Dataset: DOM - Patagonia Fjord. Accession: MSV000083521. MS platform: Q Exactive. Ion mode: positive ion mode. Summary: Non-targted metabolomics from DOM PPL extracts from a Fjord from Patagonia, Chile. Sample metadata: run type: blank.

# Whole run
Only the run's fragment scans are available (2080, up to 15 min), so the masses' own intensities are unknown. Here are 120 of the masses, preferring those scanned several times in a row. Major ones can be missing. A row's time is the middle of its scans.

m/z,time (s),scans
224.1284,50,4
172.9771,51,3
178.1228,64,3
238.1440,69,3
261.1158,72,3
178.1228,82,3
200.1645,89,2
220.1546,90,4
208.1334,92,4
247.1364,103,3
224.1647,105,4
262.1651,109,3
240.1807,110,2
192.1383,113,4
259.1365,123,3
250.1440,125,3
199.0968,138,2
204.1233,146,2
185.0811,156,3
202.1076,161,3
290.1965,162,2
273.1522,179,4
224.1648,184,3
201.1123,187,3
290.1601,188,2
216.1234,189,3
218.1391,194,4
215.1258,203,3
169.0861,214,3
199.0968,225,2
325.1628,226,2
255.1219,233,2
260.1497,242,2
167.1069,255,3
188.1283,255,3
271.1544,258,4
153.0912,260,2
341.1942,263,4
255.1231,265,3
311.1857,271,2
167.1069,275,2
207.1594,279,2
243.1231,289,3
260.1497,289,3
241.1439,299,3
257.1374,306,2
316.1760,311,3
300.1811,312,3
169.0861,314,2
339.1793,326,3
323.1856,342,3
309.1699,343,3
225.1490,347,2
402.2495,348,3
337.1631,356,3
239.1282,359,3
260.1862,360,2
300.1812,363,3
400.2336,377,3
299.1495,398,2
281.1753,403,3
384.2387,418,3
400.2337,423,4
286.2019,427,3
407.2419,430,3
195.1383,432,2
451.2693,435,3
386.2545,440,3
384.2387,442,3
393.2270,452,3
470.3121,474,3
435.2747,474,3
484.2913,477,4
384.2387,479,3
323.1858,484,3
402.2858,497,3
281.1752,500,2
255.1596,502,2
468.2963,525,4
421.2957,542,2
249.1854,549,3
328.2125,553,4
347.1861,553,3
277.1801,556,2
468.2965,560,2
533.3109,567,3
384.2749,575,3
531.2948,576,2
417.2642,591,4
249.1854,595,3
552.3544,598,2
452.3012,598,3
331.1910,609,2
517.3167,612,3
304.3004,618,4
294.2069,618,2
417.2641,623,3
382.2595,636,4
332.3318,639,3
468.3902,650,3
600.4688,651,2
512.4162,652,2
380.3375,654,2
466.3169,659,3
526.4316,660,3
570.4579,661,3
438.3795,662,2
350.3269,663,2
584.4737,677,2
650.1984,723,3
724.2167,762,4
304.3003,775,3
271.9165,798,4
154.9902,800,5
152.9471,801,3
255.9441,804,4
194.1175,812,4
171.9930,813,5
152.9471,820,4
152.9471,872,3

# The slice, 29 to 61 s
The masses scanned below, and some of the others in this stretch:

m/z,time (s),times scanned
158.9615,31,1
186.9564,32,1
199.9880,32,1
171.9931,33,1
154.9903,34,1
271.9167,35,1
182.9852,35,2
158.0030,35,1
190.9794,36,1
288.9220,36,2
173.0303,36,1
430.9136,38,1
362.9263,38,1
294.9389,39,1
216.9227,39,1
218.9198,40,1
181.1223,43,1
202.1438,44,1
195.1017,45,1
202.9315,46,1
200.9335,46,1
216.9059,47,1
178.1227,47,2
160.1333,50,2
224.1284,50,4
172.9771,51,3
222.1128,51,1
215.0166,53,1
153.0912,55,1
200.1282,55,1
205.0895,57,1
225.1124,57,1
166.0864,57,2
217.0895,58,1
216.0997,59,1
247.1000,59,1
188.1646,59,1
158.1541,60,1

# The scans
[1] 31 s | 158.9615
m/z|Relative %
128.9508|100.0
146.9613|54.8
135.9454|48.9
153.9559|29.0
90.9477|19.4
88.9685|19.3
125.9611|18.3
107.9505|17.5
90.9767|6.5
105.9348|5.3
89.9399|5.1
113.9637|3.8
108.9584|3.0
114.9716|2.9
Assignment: Reads as salt cluster ion.

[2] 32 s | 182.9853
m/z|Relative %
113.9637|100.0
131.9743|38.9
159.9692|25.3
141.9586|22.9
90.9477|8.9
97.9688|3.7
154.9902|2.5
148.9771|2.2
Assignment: Reads as inorganic or metal-containing ion.

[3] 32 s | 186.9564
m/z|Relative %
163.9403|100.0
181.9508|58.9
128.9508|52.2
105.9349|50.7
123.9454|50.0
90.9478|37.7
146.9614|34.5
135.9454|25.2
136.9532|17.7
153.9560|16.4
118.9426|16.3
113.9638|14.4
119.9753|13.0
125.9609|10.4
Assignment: Reads as inorganic or metal-containing ion.

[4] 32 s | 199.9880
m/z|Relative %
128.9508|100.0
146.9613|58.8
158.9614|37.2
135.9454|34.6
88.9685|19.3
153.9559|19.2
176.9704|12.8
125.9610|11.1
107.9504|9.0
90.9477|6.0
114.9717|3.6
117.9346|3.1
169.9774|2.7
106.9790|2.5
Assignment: Reads as inorganic or metal-containing ion.

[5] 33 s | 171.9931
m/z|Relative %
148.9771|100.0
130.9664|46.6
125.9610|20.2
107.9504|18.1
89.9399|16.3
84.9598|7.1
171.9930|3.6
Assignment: Reads as inorganic or metal-containing ion.

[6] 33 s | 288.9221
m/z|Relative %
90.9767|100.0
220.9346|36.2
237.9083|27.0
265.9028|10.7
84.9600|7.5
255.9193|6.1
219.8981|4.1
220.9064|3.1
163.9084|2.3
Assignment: Reads as inorganic or metal-containing ion.

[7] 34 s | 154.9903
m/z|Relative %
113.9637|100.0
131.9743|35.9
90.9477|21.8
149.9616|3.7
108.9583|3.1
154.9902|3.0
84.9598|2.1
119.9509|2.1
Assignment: Reads as inorganic or metal-containing ion.

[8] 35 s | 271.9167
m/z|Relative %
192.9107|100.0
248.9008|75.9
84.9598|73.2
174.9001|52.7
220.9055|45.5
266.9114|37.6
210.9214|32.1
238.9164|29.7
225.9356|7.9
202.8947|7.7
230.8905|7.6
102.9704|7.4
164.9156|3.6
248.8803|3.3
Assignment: Reads as inorganic or metal-containing ion.

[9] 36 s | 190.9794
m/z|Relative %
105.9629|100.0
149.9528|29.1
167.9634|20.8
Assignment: Reads as inorganic or metal-containing ion.

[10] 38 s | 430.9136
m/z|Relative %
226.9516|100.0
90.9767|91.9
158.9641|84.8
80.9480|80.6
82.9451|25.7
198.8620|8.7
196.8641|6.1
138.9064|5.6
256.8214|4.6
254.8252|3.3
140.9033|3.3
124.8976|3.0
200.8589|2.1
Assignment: Reads as salt cluster ion.

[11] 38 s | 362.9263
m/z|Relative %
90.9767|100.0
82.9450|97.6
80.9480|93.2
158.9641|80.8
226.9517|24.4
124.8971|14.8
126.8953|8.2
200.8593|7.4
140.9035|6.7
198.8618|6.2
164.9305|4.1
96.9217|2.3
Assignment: Reads as salt cluster ion.

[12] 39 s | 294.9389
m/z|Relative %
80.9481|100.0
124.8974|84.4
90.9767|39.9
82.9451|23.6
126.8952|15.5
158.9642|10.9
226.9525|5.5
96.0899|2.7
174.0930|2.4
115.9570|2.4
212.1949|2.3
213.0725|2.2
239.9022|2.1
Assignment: Reads as salt cluster ion.

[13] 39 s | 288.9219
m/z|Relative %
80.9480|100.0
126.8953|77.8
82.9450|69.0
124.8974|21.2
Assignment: Reads as inorganic or metal-containing ion.

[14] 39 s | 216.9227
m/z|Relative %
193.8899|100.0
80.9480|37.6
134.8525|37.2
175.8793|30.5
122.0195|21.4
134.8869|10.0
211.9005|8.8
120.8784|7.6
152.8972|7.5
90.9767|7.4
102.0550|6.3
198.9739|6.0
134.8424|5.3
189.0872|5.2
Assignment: Reads as inorganic or metal-containing ion.

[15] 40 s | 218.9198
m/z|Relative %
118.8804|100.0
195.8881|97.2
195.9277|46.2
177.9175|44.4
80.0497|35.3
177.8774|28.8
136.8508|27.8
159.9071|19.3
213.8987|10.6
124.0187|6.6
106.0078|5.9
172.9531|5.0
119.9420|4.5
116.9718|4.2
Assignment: Reads as inorganic or metal-containing ion.

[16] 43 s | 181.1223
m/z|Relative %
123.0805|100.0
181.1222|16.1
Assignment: C11H17O2+; most likely C11H16O2 as [M+H]+. No structure assigned.

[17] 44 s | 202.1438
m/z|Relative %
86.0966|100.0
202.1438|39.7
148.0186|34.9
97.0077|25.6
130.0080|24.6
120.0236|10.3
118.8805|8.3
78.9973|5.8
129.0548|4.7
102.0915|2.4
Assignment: Ion formula C10H20NO3+; adduct and structure open. A better scan would help confirm this.
Fragment ions:
  86.0966 = C5H12N+
  129.0548 = C6H9O3+
  202.1438 = precursor

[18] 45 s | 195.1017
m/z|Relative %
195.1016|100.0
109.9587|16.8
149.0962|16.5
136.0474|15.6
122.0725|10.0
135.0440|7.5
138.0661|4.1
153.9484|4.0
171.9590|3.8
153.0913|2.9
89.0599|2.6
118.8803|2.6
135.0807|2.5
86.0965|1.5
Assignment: C11H15O3+; most likely C11H14O3 as [M+H]+. No structure assigned.

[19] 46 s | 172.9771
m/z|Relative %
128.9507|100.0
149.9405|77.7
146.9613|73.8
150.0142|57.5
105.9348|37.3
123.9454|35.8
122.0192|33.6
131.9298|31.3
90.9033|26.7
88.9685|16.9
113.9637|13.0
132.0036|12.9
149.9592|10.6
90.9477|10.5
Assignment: Reads as inorganic or metal-containing ion.

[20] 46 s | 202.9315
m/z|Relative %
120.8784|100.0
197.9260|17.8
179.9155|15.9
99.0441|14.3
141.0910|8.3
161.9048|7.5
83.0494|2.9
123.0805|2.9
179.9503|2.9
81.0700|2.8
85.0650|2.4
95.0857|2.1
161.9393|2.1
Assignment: Reads as inorganic or metal-containing ion.

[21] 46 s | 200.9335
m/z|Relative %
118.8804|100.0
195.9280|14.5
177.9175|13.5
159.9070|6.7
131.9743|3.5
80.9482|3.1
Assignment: Reads as inorganic or metal-containing ion.

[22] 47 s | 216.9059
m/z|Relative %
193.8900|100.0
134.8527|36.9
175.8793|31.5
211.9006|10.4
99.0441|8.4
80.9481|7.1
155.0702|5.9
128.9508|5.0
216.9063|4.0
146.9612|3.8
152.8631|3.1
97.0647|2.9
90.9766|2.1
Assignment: Reads as inorganic or metal-containing ion.

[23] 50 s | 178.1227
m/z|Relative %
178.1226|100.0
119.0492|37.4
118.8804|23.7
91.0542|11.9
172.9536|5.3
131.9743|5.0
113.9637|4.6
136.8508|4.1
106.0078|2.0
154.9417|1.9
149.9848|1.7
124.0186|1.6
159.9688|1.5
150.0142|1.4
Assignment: Ion formula probably C11H16NO+.
Fragment ions:
  91.0542 = C7H7+
  119.0492 = C8H7O+
  178.1226 = precursor

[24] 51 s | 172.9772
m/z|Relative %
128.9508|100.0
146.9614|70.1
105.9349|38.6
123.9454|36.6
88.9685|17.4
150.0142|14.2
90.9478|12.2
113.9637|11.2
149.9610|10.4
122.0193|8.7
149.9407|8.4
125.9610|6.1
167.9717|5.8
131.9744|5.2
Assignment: Reads as inorganic or metal-containing ion.

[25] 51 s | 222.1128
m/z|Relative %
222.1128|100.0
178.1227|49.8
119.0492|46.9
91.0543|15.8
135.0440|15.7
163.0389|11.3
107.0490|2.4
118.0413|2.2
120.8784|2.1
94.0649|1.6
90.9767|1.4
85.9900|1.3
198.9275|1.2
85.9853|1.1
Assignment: Ion formula C12H16NO3+; adduct and structure open.
Fragment ions:
  91.0543 = C7H7+
  107.0490 = C7H7O+
  119.0492 = C8H7O+
  135.0440 = C8H7O2+
  163.0389 = C9H7O3+
  178.1227 = C11H16NO+
  222.1128 = precursor

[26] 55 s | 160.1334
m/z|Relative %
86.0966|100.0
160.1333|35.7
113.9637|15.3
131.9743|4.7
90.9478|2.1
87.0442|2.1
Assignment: Ion formula C8H18NO2+; adduct and structure open.
Fragment ions:
  86.0966 = C5H12N+
  160.1333 = precursor

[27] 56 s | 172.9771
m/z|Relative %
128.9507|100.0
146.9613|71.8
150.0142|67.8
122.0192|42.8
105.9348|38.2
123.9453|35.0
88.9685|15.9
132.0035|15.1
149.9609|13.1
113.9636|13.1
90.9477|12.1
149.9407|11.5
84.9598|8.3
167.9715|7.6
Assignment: Reads as inorganic or metal-containing ion.

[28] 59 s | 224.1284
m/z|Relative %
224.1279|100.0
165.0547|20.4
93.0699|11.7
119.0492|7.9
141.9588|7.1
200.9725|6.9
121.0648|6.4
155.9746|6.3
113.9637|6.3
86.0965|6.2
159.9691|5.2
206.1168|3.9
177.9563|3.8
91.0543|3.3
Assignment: Ion formula probably C12H18NO3+.
Fragment ions:
  86.0965 = C5H12N+
  91.0543 = C7H7+
  93.0699 = C7H9+
  119.0492 = C8H7O+
  121.0648 = C8H9O+
  165.0547 = C9H9O3+
  206.1168 = C12H16NO2+
  224.1279 = precursor

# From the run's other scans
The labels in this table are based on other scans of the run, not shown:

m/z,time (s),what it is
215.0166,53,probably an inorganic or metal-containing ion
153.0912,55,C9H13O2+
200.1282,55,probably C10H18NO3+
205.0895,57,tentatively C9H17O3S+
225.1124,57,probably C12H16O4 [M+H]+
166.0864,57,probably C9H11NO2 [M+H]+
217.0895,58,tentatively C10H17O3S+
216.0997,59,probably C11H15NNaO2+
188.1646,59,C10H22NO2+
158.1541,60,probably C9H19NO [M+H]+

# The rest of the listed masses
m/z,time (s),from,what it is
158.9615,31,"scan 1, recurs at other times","probably a salt cluster ion (perhaps background, or a peak's tail)"
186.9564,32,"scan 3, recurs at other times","probably an inorganic or metal-containing ion (perhaps background, or a peak's tail)"
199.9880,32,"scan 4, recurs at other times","probably an inorganic or metal-containing ion (perhaps background, or a peak's tail)"
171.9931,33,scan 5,probably an inorganic or metal-containing ion
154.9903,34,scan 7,probably an inorganic or metal-containing ion
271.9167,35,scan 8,probably an inorganic or metal-containing ion
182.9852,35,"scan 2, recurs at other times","probably an inorganic or metal-containing ion (perhaps background, or a peak's tail)"
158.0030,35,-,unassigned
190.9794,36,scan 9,probably an inorganic or metal-containing ion
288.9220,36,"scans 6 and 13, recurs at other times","probably an inorganic or metal-containing ion (perhaps background, or a peak's tail)"
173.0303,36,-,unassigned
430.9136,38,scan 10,probably a salt cluster ion
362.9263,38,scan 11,probably a salt cluster ion
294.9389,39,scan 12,probably a salt cluster ion
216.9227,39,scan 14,probably an inorganic or metal-containing ion
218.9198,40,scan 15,probably an inorganic or metal-containing ion
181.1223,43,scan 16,probably C11H16O2 [M+H]+
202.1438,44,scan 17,probably C10H20NO3+
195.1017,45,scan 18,probably C11H14O3 [M+H]+
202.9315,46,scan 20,probably an inorganic or metal-containing ion
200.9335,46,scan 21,probably an inorganic or metal-containing ion
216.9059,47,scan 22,probably an inorganic or metal-containing ion
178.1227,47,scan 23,tentatively C11H16NO+
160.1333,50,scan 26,C8H18NO2+
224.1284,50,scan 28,tentatively C12H18NO3+
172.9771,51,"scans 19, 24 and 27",probably an inorganic or metal-containing ion
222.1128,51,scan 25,C12H16NO3+
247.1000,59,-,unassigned